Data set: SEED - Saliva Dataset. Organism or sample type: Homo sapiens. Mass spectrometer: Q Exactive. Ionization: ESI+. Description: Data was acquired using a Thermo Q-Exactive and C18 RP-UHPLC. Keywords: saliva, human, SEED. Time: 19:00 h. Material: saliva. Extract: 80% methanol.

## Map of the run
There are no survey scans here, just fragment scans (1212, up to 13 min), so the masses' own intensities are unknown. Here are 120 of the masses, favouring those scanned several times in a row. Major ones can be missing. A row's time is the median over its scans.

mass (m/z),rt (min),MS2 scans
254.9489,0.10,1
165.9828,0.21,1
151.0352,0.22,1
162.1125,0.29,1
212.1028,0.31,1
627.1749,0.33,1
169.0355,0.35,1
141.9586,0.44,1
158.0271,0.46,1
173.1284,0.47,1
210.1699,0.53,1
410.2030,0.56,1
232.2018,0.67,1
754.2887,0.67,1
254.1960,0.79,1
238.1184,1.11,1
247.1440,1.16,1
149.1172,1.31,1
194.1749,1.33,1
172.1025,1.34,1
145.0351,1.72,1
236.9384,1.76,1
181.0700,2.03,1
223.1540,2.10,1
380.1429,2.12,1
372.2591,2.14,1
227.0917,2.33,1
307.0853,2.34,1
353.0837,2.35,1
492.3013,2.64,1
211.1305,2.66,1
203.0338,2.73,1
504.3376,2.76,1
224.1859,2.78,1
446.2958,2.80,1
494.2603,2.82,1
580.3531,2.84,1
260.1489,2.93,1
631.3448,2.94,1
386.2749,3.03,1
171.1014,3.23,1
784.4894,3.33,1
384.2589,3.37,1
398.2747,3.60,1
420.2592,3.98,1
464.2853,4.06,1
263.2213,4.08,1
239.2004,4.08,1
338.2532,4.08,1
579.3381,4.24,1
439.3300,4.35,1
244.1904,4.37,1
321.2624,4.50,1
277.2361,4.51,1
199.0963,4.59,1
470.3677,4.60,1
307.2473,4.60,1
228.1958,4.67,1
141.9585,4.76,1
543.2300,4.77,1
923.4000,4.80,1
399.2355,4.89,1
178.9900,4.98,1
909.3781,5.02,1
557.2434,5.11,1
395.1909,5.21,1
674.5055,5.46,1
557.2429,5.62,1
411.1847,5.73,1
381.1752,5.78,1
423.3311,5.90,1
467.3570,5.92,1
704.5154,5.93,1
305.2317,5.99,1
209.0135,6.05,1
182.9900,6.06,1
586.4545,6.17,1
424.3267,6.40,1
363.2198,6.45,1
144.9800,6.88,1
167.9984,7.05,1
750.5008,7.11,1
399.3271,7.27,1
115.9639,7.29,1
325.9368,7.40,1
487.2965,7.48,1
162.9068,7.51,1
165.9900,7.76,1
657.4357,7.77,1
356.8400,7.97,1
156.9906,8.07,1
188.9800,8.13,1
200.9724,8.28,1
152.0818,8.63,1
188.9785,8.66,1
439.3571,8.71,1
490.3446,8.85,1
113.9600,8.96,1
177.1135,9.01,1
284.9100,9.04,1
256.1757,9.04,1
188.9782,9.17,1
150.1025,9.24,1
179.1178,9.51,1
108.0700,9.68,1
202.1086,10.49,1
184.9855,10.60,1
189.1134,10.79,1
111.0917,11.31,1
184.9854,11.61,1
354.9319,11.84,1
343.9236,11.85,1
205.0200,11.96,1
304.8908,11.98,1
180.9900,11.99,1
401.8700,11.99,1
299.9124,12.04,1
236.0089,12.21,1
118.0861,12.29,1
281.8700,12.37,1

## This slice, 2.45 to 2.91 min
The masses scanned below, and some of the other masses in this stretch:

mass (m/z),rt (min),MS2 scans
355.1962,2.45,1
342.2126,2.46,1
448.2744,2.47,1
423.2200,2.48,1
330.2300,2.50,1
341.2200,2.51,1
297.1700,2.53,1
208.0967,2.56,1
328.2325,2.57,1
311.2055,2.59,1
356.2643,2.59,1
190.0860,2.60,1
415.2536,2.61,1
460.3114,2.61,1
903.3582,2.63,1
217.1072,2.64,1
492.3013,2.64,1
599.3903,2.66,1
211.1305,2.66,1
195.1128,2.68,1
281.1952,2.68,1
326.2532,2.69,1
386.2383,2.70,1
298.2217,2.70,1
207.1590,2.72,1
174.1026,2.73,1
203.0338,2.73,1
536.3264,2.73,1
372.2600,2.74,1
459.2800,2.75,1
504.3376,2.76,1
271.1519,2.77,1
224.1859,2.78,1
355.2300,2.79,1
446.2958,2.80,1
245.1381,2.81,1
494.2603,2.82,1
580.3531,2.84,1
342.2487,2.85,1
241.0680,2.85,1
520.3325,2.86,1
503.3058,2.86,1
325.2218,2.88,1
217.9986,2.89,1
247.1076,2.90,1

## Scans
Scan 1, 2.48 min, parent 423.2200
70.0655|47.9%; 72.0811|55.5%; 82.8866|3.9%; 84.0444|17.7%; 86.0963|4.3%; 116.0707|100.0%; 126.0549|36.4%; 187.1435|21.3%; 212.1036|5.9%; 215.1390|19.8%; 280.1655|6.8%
Fragments with one fitting formula: 126.0549 C6H8NO2+, 116.0707 C5H10NO2+, 84.0444 C4H6NO+, 72.0811 C4H10N+, 70.0655 C4H8N+. No formula scored well. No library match.

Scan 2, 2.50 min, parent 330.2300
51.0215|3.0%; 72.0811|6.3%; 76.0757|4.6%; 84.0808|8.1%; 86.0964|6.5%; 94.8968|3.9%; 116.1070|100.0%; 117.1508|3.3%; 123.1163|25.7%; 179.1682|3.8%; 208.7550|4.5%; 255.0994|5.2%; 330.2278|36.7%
Fragments with one fitting formula: 123.1163 C9H15+, 116.1070 C6H14NO+, 86.0964 C5H12N+, 84.0808 C5H10N+, 72.0811 C4H10N+. Candidate ion formulas, none certain: C16H33N3O2P+, score 0.40. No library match.

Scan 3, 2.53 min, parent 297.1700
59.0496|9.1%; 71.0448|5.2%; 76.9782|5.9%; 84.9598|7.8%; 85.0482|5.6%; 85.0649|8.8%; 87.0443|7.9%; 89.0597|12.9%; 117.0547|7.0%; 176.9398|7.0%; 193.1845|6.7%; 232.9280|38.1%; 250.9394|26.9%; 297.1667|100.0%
Fragments with one fitting formula: 117.0547 C5H9O3+, 89.0597 C4H9O2+, 87.0443 C4H7O2+, 85.0649 C5H9O+, 59.0496 C3H7O+. No formula scored well. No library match.

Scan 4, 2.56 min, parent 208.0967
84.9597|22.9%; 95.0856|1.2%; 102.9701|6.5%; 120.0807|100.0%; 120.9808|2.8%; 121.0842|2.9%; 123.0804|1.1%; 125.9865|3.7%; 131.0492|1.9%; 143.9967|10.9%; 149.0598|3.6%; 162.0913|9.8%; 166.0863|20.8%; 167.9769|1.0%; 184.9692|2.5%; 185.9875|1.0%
C11H13NO3, seen as [M+H]+. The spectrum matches N-acetylphenylalanine, CC(=O)NC(Cc1ccccc1)C(=O)O (MSI level 2). Class: Organic acids and derivatives > Carboxylic acids and derivatives.
Peak assignments:
  166.0863 C9H12NO2+ (C2H2O lost)
  162.0913 C10H12NO+ (CH2O2 lost)
  149.0598 C9H9O2+ (C2H5NO lost)
  131.0492 C9H7O+ (C2H7NO2 lost)
  120.0807 C8H10N+ phenylalanine immonium

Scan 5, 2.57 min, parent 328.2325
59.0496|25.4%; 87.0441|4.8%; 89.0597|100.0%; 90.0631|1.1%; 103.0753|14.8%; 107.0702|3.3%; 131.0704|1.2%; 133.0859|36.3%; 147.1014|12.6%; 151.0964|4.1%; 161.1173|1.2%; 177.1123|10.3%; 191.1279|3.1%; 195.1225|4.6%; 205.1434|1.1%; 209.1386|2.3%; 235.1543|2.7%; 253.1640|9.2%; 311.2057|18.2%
Likely formula C14H30O7 ([M+NH4]+, ion C14H34NO7+). Class: Organooxygen compounds.
Peak assignments:
  311.2057 C14H31O7+ (NH3 lost)
  253.1640 C11H25O6+ (C3H9NO lost)
  195.1225 C8H19O5+
  177.1123 C8H17O4+
  151.0964 C6H15O4+
  147.1014 C7H15O3+
  133.0859 C6H13O3+
  103.0753 C5H11O2+
  89.0597 C4H9O2+
  87.0441 C4H7O2+
  59.0496 C3H7O+
Structure candidates for C14H30O7 [M+NH4]+, most likely first:
  0.10 OCCCOCCOCCOCCOCCOCCCO
  0.05 OCCCOCCCOCCOCCOCCOCCO (in silico)
  0.04 CC(O)COC(C)COCCOCCOCCOCCO (in silico)
  0.81 not listed

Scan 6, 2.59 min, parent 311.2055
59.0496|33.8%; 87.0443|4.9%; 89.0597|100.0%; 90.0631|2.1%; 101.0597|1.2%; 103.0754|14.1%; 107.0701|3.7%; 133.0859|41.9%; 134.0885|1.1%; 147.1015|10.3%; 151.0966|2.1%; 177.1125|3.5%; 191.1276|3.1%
Comes out with scan 5, and the two masses fit one molecule, C14H30O7, as [M+NH4]+ there and [M+H]+ here. The ion is then C14H31O7+.
Peak assignments:
  147.1015 C7H15O3+
  133.0859 C6H13O3+
  103.0754 C5H11O2+
  89.0597 C4H9O2+
  87.0443 C4H7O2+
  59.0496 C3H7O+
Structure candidates for C14H30O7 [M+H]+, most likely first:
  0.08 CC(O)COC(C)COCCOCCOCCOCCO (in silico)
  0.07 CC(CO)OCC(C)OCCOCCOCCOCCO (in silico)
  0.03 CC(O)COCCOCCOCCOCCOCC(C)O (in silico)
  0.82 not listed

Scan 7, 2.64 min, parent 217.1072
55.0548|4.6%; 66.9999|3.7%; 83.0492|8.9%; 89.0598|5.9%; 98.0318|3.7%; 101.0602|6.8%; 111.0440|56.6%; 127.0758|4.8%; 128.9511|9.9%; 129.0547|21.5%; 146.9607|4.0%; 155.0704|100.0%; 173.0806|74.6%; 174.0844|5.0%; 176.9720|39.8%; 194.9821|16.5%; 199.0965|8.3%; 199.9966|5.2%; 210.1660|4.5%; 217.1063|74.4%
Likely formula C10H16O5 ([M+H]+, ion C10H17O5+).
Peak assignments:
  217.1063 C10H17O5+ precursor
  199.0965 C10H15O4+ (H2O lost)
  173.0806 C8H13O4+ (C2H4O lost)
  155.0704 C8H11O3+ (C2H6O2 lost)
  129.0547 C6H9O3+ (C4H8O2 lost)
  127.0758 C7H11O2+ (C3H6O3 lost)
  111.0440 C6H7O2+
  101.0602 C5H9O2+
  89.0598 C4H9O2+
  83.0492 C5H7O+
  55.0548 C4H7+
Structure candidates, most likely first:
  0.45 Lactone G (AA-DEG), O=C1CCCCC(=O)OCCOCCO1 as [M+H]+
  0.07 bis(2-hydroxyethyl) hexanedioate, O=C(CCCCC(=O)OCCO)OCCO as [M+H-H2O]+
  0.48 not listed

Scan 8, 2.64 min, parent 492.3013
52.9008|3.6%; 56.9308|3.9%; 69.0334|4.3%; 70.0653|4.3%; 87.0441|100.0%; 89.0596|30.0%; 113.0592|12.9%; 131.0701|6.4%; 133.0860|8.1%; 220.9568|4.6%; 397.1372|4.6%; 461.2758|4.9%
[M+NH4]+ of C20H42O12; a weak lead is OCCOCCOCCOCCOCCOOCCOCCOCCOCCOCCO or something close to it. Class: Organooxygen compounds.
Peak assignments:
  133.0860 C6H13O3+
  131.0701 C6H11O3+
  113.0592 C6H9O2+
  89.0596 C4H9O2+
  87.0441 C4H7O2+
  69.0334 C4H5O+
Structure candidates for C20H42O12 [M+NH4]+, most likely first:
  0.19 OCCOCCOCCOCCOCCOOCCOCCOCCOCCOCCO
  0.81 not listed

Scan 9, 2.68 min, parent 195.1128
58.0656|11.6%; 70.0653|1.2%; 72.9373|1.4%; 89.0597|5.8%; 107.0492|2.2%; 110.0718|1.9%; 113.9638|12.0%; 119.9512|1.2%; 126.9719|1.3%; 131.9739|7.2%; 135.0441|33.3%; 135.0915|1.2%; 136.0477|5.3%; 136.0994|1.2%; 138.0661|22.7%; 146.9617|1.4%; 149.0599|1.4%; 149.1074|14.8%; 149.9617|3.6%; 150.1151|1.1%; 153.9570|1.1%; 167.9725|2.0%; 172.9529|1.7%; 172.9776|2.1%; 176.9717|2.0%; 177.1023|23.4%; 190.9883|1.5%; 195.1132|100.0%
Likely formula C10H14N2O2 ([M+H]+, ion C10H15N2O2+).
Peak assignments:
  195.1132 C10H15N2O2+ precursor
  177.1023 C10H13N2O+ (H2O lost)
  149.1074 C9H13N2+ (CH2O2 lost)
  149.0599 C9H9O2+ (CH6N2 lost)
  135.0441 C8H7O2+ (C2H8N2 lost)
  107.0492 C7H7O+ (C3H8N2O lost)
  58.0656 C3H8N+

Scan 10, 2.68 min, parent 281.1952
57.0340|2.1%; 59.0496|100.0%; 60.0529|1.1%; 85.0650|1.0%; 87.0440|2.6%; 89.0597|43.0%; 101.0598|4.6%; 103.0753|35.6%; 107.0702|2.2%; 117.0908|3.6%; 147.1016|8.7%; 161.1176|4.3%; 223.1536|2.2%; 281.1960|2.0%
Likely formula C13H28O6 ([M+H]+, ion C13H29O6+). Class: Organooxygen compounds.
Peak assignments:
  281.1960 C13H29O6+ precursor
  161.1176 C8H17O3+
  147.1016 C7H15O3+
  103.0753 C5H11O2+
  101.0598 C5H9O2+
  89.0597 C4H9O2+
  59.0496 C3H7O+

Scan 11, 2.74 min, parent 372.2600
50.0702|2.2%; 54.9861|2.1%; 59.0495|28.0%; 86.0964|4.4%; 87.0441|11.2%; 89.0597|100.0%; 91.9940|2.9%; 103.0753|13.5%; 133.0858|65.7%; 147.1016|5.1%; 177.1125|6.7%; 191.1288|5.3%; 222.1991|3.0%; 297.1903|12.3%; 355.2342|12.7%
Likely formula C16H34O8 ([M+NH4]+, ion C16H38NO8+). Class: Organooxygen compounds.
Peak assignments:
  297.1903 C13H29O7+ (C3H9NO lost)
  177.1125 C8H17O4+
  147.1016 C7H15O3+
  133.0858 C6H13O3+
  103.0753 C5H11O2+
  89.0597 C4H9O2+
  87.0441 C4H7O2+
  59.0495 C3H7O+
Structure candidates for C16H34O8 [M+NH4]+, most likely first:
  0.08 COCCOCCOCCOCCOCCOCCOCCOC
  0.06 CC(O)COC(C)COCCOCCOCCOCCOCCO (in silico)
  0.04 OCCCOCCOCCOCCOCCOCCOCCCO
  0.82 not listed

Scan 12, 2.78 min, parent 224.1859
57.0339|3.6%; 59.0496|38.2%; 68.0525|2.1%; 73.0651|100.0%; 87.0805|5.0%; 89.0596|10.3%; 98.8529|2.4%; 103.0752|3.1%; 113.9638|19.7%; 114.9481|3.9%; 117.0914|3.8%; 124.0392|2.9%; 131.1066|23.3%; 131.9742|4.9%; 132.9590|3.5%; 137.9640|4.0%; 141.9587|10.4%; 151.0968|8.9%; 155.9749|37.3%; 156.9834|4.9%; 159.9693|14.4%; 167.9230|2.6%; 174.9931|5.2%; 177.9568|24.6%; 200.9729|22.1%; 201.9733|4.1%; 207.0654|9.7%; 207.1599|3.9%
Likely formula C10H22O4 ([M+NH4]+, ion C10H26NO4+). Class: Organooxygen compounds.
Peak assignments:
  151.0968 C6H15O4+ (C4H11N lost)
  131.1066 C7H15O2+
  89.0596 C4H9O2+
  87.0805 C5H11O+
  73.0651 C4H9O+
  59.0496 C3H7O+
Structure candidates for C10H22O4 [M+NH4]+, most likely first:
  0.10 COCC(C)OCC(C)OCC(C)O
  0.09 3-[3-(3-methoxypropoxy)propoxy]propan-1-ol, COCCCOCCCOCCCO
  0.81 not listed

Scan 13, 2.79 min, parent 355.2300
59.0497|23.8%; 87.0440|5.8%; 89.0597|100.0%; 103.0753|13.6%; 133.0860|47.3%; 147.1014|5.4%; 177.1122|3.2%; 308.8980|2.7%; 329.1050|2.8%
Fragments with one fitting formula: 147.1014 C7H15O3+, 133.0860 C6H13O3+, 103.0753 C5H11O2+, 89.0597 C4H9O2+, 87.0440 C4H7O2+, 59.0497 C3H7O+. No formula scored well. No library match.

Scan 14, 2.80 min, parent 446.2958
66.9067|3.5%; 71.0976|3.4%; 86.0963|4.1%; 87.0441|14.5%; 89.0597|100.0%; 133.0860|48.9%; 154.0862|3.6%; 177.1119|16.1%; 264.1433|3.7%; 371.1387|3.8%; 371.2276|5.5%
Likely formula C19H40O10 ([M+NH4]+, ion C19H44NO10+). Class: Organooxygen compounds.
Peak assignments:
  371.2276 C16H35O9+ (C3H9NO lost)
  177.1119 C8H17O4+
  133.0860 C6H13O3+
  89.0597 C4H9O2+
  87.0441 C4H7O2+
Structure candidates for C19H40O10 [M+NH4]+, most likely first:
  0.27 CC(O)COCCOCCOCCOCCOCCOCCOCCOCCO
  0.09 CC(CO)OCCOCCOCCOCCOCCOCCOCCOCCO (in silico)
  0.07 nonaethylene glycol monomethyl ether, COCCOCCOCCOCCOCCOCCOCCOCCOCCO
  0.04 OCCCOCCOCCOCCOCCOCCOCCOCCOCCO (in silico)
  0.53 not listed

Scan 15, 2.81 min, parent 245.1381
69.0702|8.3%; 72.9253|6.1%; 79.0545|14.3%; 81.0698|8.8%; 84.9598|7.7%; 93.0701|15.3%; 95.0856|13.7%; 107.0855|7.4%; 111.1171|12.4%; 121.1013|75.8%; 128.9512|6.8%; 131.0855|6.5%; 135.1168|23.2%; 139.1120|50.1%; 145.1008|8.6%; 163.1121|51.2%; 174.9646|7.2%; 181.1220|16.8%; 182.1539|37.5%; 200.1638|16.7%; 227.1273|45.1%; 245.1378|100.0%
Ion formula probably C12H21O5+. This ion alone may not settle the call.
Peak assignments:
  245.1378 C12H21O5+ precursor
  227.1273 C12H19O4+ (H2O lost)
  181.1220 C11H17O2+ (CH2O2 + H2O lost)
  163.1121 C11H15O+
  145.1008 C11H13+
  139.1120 C9H15O+
  135.1168 C10H15+
  131.0855 C10H11+
  121.1013 C9H13+
  111.1171 C8H15+
  107.0855 C8H11+
  95.0856 C7H11+
  93.0701 C7H9+
  81.0698 C6H9+
  79.0545 C6H7+
  69.0702 C5H9+

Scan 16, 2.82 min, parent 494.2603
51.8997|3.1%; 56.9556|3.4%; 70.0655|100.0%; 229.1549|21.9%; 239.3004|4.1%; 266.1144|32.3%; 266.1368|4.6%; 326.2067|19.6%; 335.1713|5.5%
Likely formula C23H35N5O7 ([M+H]+, ion C23H36N5O7+). Class: Polypeptides.
Peak assignments:
  335.1713 C16H23N4O4+
  326.2067 C16H28N3O4+
  266.1144 C12H16N3O4+
  229.1549 C11H21N2O3+
  70.0655 C4H8N+

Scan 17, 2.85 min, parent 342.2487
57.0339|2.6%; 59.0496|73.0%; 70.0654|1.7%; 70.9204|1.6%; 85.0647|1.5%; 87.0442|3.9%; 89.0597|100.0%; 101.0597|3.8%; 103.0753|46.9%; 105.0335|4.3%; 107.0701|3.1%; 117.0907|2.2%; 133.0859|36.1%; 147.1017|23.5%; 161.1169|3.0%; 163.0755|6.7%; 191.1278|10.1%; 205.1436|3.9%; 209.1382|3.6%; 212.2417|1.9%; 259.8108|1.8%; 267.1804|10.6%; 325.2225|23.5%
Likely formula C15H32O7 ([M+NH4]+, ion C15H36NO7+). Class: Organooxygen compounds.
Peak assignments:
  325.2225 C15H33O7+ (NH3 lost)
  267.1804 C12H27O6+ (C3H9NO lost)
  163.0755 C10H11O2+
  147.1017 C7H15O3+
  133.0859 C6H13O3+
  105.0335 C7H5O+
  103.0753 C5H11O2+
  89.0597 C4H9O2+
  59.0496 C3H7O+
Structure candidates for C15H32O7 [M+NH4]+, most likely first:
  0.11 CCOCCOCCOCCOCCOCCOCCOC
  0.08 COCCOCCCOCCOCCOCCOCCOC (in silico)
  0.03 OCCCOCCCOCCCOCCOCCOCCO (in silico)
  0.78 not listed

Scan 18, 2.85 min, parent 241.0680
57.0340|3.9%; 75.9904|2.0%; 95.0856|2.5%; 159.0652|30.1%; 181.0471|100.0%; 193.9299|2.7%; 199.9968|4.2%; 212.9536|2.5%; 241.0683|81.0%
Best structure, with high confidence: triacetin, CC(=O)OCC(COC(C)=O)OC(C)=O (C9H14O6, [M+Na]+). Class: Glycerolipids.
Peak assignments:
  241.0683 C9H14NaO6+ precursor
  181.0471 C7H10NaO4+ (C2H4O2 lost)
  159.0652 C7H11O4+ (C2H3NaO2 lost)
Structure candidates for C9H14O6 [M+Na]+, most likely first:
  0.93 triacetin, CC(=O)OCC(COC(C)=O)OC(C)=O
  0.07 not listed

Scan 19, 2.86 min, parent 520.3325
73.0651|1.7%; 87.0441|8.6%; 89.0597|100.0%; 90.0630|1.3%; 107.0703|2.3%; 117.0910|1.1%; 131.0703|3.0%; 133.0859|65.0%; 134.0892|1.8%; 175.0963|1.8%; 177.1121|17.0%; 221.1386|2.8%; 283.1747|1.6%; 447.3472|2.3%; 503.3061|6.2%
[M+NH4]+ of undecaethylene glycol (C22H46O12); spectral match. O(CCO)CCOCCOCCOCCOCCOCCOCCOCCOCCOCCO. Belongs to Organic oxygen compounds / Organooxygen compounds.
Peak assignments:
  503.3061 C22H47O12+ (NH3 lost)
  221.1386 C10H21O5+
  177.1121 C8H17O4+
  175.0963 C8H15O4+
  133.0859 C6H13O3+
  131.0703 C6H11O3+
  89.0597 C4H9O2+
  87.0441 C4H7O2+
  73.0651 C4H9O+

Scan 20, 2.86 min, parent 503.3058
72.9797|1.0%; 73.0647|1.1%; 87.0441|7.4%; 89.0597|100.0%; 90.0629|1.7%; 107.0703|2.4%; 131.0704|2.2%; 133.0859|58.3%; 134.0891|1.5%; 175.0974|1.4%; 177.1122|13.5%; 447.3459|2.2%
Elutes with scan 19, and together they fit one molecule, C22H46O12, as [M+NH4]+ there and [M+H]+ here. C22H46O12, seen as [M+H]+. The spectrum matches undecaethylene glycol, O(CCOCCOCCO)CCOCCOCCOCCOCCOCCOCCOCCO (MSI level 2). Stereochemistry is not determined. Belongs to Organic oxygen compounds > Organooxygen compounds.
Peak assignments:
  177.1122 C8H17O4+
  175.0974 C8H15O4+
  133.0859 C6H13O3+
  131.0704 C6H11O3+
  107.0703 C4H11O3+
  89.0597 C4H9O2+
  87.0441 C4H7O2+

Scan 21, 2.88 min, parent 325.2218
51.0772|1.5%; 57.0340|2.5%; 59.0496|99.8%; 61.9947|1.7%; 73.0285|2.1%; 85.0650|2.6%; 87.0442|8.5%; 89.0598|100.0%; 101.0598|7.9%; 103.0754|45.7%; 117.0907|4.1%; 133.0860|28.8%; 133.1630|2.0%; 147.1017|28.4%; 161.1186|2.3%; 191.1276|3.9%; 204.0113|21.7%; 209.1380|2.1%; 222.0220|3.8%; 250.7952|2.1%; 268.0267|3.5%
Appears at about the same time as scan 17, and together they fit one molecule, C15H32O7, as [M+NH4]+ there and [M+H]+ here. The ion is then C15H33O7+.
Peak assignments:
  147.1017 C7H15O3+
  133.0860 C6H13O3+
  117.0907 C6H13O2+
  103.0754 C5H11O2+
  101.0598 C5H9O2+
  89.0598 C4H9O2+
  87.0442 C4H7O2+
  59.0496 C3H7O+
Structure candidates for C15H32O7 [M+H]+, most likely first:
  0.06 OCCCOCCCOCCCOCCOCCOCCO (in silico)
  0.05 CCOCCOCCOCCOCCOCCOCCOC
  0.03 COCCOCCCOCCOCCOCCOCCOC (in silico)
  0.86 not listed

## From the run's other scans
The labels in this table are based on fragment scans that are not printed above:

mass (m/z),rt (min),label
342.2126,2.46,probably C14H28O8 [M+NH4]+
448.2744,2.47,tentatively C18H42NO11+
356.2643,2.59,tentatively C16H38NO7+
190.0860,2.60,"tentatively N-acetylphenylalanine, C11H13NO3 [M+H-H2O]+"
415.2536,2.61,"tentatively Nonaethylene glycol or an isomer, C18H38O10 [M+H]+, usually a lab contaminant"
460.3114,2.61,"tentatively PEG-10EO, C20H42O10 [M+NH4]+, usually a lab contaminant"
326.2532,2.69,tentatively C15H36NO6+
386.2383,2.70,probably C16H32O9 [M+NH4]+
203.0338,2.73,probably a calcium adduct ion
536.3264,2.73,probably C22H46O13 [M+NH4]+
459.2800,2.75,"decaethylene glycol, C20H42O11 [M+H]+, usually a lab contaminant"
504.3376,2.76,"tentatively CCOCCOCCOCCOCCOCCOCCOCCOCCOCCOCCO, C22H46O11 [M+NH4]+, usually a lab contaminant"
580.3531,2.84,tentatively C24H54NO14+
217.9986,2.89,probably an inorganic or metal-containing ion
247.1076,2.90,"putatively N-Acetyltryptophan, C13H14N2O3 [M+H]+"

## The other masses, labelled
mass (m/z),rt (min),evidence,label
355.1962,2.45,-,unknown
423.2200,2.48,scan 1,unknown
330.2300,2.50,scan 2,unknown
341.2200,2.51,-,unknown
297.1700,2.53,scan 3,unknown
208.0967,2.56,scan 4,"putatively N-acetylphenylalanine, C11H13NO3 [M+H]+"
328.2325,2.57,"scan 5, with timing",probably [M+NH4]+ of the molecule that gives 311.2055 (C14H30O7)
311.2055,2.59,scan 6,probably C14H30O7 [M+H]+
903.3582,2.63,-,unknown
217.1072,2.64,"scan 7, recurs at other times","probably C10H16O5 [M+H]+ (perhaps background, or a peak's tail)"
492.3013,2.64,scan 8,"tentatively OCCOCCOCCOCCOCCOOCCOCCOCCOCCOCCO or an isomer, C20H42O12 [M+NH4]+, usually a lab contaminant"
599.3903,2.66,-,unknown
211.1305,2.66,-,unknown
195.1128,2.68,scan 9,probably C10H14N2O2 [M+H]+
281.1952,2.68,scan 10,probably C13H28O6 [M+H]+
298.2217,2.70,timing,probably [M+NH4]+ of the molecule that gives 281.1952 (C13H28O6)
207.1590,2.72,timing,probably [M+H]+ of the molecule that gives 224.1859 (C10H22O4)
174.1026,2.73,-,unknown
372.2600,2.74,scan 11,"probably C16H34O8 [M+NH4]+, in a PEG-type series, so probably a contaminant"
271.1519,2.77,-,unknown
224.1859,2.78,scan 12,probably C10H22O4 [M+NH4]+
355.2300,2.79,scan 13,unknown
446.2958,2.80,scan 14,probably C19H40O10 [M+NH4]+
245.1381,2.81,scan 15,tentatively C12H21O5+
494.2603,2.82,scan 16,probably C23H35N5O7 [M+H]+
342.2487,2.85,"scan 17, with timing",probably [M+NH4]+ of the molecule that gives 325.2218 (C15H32O7)
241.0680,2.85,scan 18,"triacetin, C9H14O6 [M+Na]+"
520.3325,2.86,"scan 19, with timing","probably [M+NH4]+ of the molecule that gives 503.3058 (putatively undecaethylene glycol), usually a lab contaminant"
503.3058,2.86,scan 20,"putatively undecaethylene glycol, C22H46O12 [M+H]+, usually a lab contaminant"
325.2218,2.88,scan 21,probably C15H32O7 [M+H]+

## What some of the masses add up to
- At 2.59 min, 2 masses probably come from one molecule, C14H30O7: 311.2055 [M+H]+ and 328.2325 [M+NH4]+.
- At 2.68 min, 2 masses probably come from one molecule, C13H28O6: 281.1952 [M+H]+ and 298.2217 [M+NH4]+.
- At 2.78 min, 2 masses probably come from one molecule, C10H22O4: 224.1859 [M+NH4]+ and 207.1590 [M+H]+.
- At 2.86 min, 2 masses probably come from one molecule, putatively undecaethylene glycol (C22H46O12), usually a lab contaminant: 503.3058 [M+H]+ and 520.3325 [M+NH4]+.
- At 2.88 min, 2 masses probably come from one molecule, C15H32O7: 325.2218 [M+H]+ and 342.2487 [M+NH4]+.